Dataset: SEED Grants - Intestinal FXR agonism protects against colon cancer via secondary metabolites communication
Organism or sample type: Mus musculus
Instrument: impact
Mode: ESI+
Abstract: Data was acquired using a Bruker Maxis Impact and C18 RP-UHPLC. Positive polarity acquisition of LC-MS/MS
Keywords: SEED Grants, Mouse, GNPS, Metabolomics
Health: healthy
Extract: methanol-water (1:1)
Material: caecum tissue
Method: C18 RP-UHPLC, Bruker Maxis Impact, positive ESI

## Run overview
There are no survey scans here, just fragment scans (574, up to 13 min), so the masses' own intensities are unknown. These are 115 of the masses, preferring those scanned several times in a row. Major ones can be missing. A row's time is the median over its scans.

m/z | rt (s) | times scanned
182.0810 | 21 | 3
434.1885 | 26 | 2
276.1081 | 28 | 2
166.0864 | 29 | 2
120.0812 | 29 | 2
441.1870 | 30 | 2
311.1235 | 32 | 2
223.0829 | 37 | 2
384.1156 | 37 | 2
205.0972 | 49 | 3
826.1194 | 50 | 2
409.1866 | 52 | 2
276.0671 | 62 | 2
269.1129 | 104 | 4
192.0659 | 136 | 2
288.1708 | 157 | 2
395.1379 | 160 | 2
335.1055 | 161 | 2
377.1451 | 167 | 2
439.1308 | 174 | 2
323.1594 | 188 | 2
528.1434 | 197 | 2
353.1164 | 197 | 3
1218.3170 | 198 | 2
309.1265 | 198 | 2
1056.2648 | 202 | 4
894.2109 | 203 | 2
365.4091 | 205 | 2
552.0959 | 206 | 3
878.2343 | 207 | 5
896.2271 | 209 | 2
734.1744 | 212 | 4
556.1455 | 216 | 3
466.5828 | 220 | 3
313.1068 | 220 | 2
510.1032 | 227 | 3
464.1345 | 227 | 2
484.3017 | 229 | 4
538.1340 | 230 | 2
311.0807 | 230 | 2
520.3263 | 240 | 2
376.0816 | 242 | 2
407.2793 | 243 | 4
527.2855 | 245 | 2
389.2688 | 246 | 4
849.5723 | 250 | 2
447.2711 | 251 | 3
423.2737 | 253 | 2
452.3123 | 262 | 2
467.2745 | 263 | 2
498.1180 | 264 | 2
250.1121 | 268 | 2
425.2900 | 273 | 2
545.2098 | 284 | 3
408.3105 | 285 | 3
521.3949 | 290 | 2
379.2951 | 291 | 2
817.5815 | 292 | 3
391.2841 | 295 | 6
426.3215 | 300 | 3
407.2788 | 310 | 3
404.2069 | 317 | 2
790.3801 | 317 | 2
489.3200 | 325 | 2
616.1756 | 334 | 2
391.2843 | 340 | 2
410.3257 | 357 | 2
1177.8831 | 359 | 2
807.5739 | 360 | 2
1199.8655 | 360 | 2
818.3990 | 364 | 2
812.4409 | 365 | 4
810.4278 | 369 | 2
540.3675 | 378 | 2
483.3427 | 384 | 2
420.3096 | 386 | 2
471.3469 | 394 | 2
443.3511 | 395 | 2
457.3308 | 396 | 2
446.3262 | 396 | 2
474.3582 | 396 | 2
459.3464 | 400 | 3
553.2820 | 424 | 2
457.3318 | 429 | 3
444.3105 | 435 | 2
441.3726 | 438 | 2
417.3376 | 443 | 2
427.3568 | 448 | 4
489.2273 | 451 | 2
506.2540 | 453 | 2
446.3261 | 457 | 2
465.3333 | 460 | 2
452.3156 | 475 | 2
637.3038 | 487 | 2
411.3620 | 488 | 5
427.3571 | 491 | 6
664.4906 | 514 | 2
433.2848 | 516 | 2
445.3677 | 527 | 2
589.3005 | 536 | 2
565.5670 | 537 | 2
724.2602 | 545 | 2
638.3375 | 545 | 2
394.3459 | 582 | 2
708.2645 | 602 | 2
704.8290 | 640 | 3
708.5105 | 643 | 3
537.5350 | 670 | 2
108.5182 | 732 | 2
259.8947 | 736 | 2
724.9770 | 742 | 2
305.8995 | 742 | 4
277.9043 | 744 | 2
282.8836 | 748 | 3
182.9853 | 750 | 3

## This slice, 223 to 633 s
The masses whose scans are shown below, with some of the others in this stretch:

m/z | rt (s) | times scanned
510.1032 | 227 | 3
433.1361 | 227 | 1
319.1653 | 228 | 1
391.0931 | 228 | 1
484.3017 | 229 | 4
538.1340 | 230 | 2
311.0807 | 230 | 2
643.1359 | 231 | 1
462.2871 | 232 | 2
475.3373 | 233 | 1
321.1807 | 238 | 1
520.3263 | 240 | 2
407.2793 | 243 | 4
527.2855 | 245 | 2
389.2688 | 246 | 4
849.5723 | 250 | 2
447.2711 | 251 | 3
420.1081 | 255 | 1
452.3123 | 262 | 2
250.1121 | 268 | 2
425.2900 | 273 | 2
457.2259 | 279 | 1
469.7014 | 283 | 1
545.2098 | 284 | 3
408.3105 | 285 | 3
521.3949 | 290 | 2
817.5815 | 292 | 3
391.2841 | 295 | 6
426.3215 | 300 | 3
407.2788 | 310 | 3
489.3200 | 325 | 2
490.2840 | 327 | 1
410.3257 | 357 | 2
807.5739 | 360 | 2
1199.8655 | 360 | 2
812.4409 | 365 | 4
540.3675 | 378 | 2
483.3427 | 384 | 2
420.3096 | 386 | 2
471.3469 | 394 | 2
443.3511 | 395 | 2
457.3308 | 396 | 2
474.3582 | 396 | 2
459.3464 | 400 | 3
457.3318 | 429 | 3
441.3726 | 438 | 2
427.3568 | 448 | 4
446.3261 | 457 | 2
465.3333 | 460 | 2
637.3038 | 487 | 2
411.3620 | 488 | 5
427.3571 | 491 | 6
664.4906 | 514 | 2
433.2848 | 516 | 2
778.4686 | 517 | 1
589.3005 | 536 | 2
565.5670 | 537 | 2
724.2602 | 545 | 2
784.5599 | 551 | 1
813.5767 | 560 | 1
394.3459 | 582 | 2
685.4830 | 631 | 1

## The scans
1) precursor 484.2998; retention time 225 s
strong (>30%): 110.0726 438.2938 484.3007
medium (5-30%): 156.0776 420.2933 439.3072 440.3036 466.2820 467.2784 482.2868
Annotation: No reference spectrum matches. No formula scored well. Precursor loses CH2O2 to 438.2938.

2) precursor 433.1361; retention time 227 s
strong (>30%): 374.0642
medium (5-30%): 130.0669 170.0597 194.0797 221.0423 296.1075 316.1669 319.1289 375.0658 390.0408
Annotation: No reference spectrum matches. No formula scored well. Precursor loses C3H9N to 374.0642.

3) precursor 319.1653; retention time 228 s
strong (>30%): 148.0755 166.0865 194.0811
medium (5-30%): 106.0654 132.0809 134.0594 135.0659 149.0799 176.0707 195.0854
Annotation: C17H23N2O4+; most likely C17H22N2O4 as [M+H]+. No structure assigned.
Peak formulas, by exact mass: m/z 194.0811 C10H12NO3+; m/z 176.0707 C10H10NO2+; m/z 166.0865 C9H12NO2+; m/z 148.0755 C9H10NO+; m/z 135.0659 C5H11O4+; m/z 134.0594 C8H8NO+; m/z 132.0809 C9H10N+; m/z 106.0654 C7H8N+

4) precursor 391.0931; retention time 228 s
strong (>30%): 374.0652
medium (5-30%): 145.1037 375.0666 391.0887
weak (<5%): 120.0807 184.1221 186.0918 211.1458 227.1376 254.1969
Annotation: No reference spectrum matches. Ranked ion formulas (unconfirmed): C16H20N2NaO6S+ 0.15.

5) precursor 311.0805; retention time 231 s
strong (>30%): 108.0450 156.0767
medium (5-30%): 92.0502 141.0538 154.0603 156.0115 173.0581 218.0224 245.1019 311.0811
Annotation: [M+H]+ of C12H14N4O4S, probably Sulfadimethoxine, COc1cc(NS(=O)(=O)c2ccc(N)cc2)nc(OC)n1. Likely class: Benzene and substituted derivatives.
Candidates for C12H14N4O4S [M+H]+, with the chance of each: Sulfadimethoxine, COc1cc(NS(=O)(=O)c2ccc(N)cc2)nc(OC)n1: 0.78; sulphamoprine, COc1cc(OC)nc(NS(=O)(=O)c2ccc(N)cc2)n1: 0.09; Sulfadoxine, COc1ncnc(NS(=O)(=O)c2ccc(N)cc2)c1OC: 0.05; other: 0.08
Peak formulas, by exact mass: m/z 311.0811 C12H15N4O4S+ precursor; m/z 218.0224 C6H8N3O4S+ (piece *S(=O)(=O)Nc1cc(OC)nc(OC)n1); m/z 173.0581 C9H7N3O+•; m/z 156.0767 C6H10N3O2+ (piece *Nc1cc(OC)nc(OC)n1); m/z 156.0115 C6H6NO2S+ (piece *S(=O)(=O)c1ccc(N)cc1); m/z 154.0603 C6H8N3O2+ (piece *Nc1cc(OC)nc(OC)n1); m/z 141.0538 C7H9O3+; m/z 108.0450 C6H6NO+; m/z 92.0502 C6H6N+ (piece *c1ccc(N)cc1)

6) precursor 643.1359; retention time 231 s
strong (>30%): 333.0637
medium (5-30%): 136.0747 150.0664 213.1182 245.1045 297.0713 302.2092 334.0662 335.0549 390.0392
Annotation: Comes out with scan 5, and the two masses fit one molecule, C12H14N4O4S, as [M+H]+ there and [2M+Na]+ here. The ion is then C24H28N8NaO8S2+.
Peak formulas, by exact mass: m/z 302.2092 C15H24N7+; m/z 150.0664 C7H8N3O+; m/z 136.0747 C8H10NO+

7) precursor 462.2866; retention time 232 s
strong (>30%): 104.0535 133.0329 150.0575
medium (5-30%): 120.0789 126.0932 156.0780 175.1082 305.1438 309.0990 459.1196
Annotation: Tentative composition C23H44NO6S+. A better scan would help confirm this.
Peak formulas, by exact mass: m/z 150.0575 C5H12NO2S+; m/z 104.0535 C4H10NS+

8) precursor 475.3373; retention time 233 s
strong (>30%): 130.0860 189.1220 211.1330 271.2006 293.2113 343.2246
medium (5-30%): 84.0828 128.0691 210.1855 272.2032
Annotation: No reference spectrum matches. No formula scored well. Small ions: 130.0860 C6H12NO2+.

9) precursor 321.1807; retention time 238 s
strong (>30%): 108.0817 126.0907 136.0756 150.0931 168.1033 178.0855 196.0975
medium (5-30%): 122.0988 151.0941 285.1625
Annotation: C17H25N2O4+; most likely C17H24N2O4 as [M+H]+. No structure assigned. A better scan would help confirm this.
Peak formulas, by exact mass: m/z 196.0975 C10H14NO3+; m/z 178.0855 C10H12NO2+; m/z 136.0756 C8H10NO+; m/z 126.0907 C7H12NO+; m/z 108.0817 C7H10N+

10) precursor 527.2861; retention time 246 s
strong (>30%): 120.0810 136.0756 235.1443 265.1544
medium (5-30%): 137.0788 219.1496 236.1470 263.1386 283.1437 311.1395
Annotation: C28H39N4O6+; most likely C28H38N4O6 as [M+H]+. No structure assigned. Likely class: Polypeptides.
Candidates for C28H38N4O6 [M+H]+, with the chance of each: CC(C)C(N)C(=O)NC(Cc1ccc(O)cc1)C(=O)NC(Cc1ccccc1)C(=O)NC(C(=O)O)C(C)C (in silico): 0.19; other: 0.81
Peak formulas, by exact mass: m/z 311.1395 C18H19N2O3+; m/z 283.1437 C17H19N2O2+; m/z 265.1544 C14H21N2O3+; m/z 263.1386 C14H19N2O3+; m/z 235.1443 C13H19N2O2+; m/z 219.1496 C13H19N2O+; m/z 136.0756 C8H10NO+; m/z 120.0810 C8H10N+

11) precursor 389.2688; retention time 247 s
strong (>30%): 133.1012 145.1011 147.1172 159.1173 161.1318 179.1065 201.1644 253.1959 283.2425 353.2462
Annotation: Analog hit: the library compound | CC(C(O)CC(=O)O)C1CCC2C3C(O)CC4CC(O)CCC4(C)C3CCC12C | [M+H-H2O]+ | delta -2.0157 | -H2. That gives C24H37O4+. The scaffold is a hypothesis.
Peak formulas, by exact mass: m/z 353.2462 C24H33O2+; m/z 283.2425 C21H31+; m/z 253.1959 C19H25+; m/z 201.1644 C15H21+; m/z 179.1065 C11H15O2+; m/z 161.1318 C12H17+; m/z 159.1173 C12H15+; m/z 147.1172 C11H15+; m/z 145.1011 C11H13+; m/z 133.1012 C10H13+

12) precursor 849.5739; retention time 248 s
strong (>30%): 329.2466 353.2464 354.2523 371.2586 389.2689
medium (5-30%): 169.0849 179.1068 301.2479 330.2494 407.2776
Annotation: Ion formula C48H81O12+; adduct and structure open. Likely class: Steroids and steroid derivatives.
Peak formulas, by exact mass: m/z 407.2776 C24H39O5+; m/z 389.2689 C24H37O4+; m/z 371.2586 C24H35O3+; m/z 353.2464 C24H33O2+; m/z 329.2466 C22H33O2+; m/z 179.1068 C11H15O2+; m/z 169.0849 C9H13O3+

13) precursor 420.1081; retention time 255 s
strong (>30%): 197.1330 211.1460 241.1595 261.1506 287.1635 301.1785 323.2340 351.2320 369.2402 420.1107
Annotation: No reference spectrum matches. No formula scored well.

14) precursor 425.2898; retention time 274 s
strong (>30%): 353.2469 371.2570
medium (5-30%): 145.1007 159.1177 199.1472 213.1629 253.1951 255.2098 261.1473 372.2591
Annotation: C24H41O6+; most likely C24H40O6 as [M+H]+. No structure assigned. Likely class: Steroids and steroid derivatives.
Peak formulas, by exact mass: m/z 371.2570 C24H35O3+; m/z 353.2469 C24H33O2+; m/z 213.1629 C16H21+; m/z 199.1472 C15H19+; m/z 159.1177 C12H15+; m/z 145.1007 C11H13+

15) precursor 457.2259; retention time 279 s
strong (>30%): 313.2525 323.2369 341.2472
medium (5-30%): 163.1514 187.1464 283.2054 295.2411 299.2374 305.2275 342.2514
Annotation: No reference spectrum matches. Ranked ion formulas (unconfirmed): C24H33N4O3S+ 0.18.

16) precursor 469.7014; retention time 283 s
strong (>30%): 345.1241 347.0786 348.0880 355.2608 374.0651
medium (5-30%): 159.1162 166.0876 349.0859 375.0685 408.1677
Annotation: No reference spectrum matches. No formula scored well. Small ions: 159.1162 C12H15+.

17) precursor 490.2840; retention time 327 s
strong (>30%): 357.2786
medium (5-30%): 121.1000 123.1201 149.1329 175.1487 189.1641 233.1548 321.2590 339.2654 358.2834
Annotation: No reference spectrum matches. No formula scored well. Small ions: 149.1329 C11H17+.

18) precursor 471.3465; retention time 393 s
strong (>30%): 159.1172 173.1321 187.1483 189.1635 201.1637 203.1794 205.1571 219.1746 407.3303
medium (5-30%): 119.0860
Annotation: Ion formula C30H47O4+; adduct and structure open. Likely class: Prenol lipids.
Peak formulas, by exact mass: m/z 407.3303 C29H43O+; m/z 219.1746 C15H23O+; m/z 203.1794 C15H23+; m/z 201.1637 C15H21+; m/z 189.1635 C14H21+; m/z 187.1483 C14H19+; m/z 173.1321 C13H17+; m/z 159.1172 C12H15+; m/z 119.0860 C9H11+

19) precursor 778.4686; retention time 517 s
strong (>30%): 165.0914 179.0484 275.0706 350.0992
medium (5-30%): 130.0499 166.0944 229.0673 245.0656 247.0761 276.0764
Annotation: Tentative composition C41H68N3O9S+.
Peak formulas, by exact mass: m/z 245.0656 C10H13O7+; m/z 165.0914 C10H13O2+; m/z 130.0499 C5H8NO3+

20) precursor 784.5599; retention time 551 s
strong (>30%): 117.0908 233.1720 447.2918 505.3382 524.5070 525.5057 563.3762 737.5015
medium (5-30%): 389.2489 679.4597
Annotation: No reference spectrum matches. No formula scored well. Small ions: 117.0908 C6H13O2+.

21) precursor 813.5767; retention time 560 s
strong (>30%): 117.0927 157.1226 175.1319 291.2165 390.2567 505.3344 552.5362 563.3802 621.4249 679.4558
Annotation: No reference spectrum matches. No formula scored well. Small ions: 157.1226 C9H17O2+.

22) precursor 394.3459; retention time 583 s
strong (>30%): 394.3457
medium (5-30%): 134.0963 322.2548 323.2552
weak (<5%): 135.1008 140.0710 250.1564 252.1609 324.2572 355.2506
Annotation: Ion formula C28H44N+; adduct and structure open. A better scan would help confirm this.

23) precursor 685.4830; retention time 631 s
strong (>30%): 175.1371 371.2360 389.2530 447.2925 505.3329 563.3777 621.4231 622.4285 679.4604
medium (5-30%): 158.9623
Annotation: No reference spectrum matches. No formula scored well.

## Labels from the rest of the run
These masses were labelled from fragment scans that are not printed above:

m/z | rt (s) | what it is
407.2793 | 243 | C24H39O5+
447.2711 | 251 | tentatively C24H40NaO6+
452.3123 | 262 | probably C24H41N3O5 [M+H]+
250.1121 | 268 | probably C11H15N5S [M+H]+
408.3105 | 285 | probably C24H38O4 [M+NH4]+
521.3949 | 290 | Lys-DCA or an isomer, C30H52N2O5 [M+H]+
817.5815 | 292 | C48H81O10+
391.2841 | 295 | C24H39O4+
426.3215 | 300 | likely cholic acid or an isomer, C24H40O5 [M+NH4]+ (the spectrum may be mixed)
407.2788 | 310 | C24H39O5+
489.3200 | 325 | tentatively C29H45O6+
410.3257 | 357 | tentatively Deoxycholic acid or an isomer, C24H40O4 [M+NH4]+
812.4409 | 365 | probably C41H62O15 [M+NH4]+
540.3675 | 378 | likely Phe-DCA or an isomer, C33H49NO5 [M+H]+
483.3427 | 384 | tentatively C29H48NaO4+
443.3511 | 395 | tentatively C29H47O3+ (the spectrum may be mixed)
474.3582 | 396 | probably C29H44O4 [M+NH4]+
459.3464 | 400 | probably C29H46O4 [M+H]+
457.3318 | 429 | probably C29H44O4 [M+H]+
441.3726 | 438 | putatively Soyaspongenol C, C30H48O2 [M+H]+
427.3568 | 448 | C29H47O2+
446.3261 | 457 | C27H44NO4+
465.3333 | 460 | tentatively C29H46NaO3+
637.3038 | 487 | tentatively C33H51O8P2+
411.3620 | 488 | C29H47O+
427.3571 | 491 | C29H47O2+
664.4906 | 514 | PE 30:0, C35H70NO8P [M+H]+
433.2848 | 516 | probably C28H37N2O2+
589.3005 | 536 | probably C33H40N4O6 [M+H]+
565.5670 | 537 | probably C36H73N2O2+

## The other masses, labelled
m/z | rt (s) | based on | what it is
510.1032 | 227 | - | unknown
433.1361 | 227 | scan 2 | unknown
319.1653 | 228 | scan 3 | probably C17H22N2O4 [M+H]+
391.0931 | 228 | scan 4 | unknown
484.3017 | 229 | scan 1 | unknown
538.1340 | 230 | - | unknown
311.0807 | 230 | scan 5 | likely Sulfadimethoxine, C12H14N4O4S [M+H]+, often an added standard
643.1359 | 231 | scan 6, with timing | probably [2M+Na]+ of the molecule that gives 311.0807 (likely Sulfadimethoxine), often an added standard
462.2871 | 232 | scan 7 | tentatively C23H44NO6S+
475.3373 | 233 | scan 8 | unknown
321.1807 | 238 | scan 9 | probably C17H24N2O4 [M+H]+
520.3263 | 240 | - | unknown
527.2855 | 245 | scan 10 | probably C28H38N4O6 [M+H]+
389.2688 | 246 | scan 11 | C24H37O4+
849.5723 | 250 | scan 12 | C48H81O12+
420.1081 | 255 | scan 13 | unknown
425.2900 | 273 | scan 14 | probably C24H40O6 [M+H]+
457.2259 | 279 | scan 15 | unknown
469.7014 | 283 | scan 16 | unknown
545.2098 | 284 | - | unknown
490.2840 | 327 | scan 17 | unknown
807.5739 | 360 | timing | probably [2M+Na]+ of the molecule that gives 410.3257 (tentatively Deoxycholic acid or an isomer)
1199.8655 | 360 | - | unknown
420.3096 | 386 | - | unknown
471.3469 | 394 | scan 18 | C30H47O4+
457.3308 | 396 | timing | probably [M+H]+ of the molecule that gives 474.3582 (C29H44O4)
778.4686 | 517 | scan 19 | tentatively C41H68N3O9S+
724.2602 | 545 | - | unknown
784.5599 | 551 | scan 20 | unknown
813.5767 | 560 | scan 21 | unknown
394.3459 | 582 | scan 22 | probably C28H44N+
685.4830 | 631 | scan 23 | unknown

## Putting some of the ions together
- At 230 s, 2 masses probably come from one molecule, likely Sulfadimethoxine (C12H14N4O4S), often an added standard: 311.0807 [M+H]+ and 643.1359 [2M+Na]+.
- At 357 s, 2 masses probably come from one molecule, tentatively Deoxycholic acid or an isomer (C24H40O4): 410.3257 [M+NH4]+ and 807.5739 [2M+Na]+.
- At 396 s, 2 masses probably come from one molecule, C29H44O4: 474.3582 [M+NH4]+ and 457.3308 [M+H]+.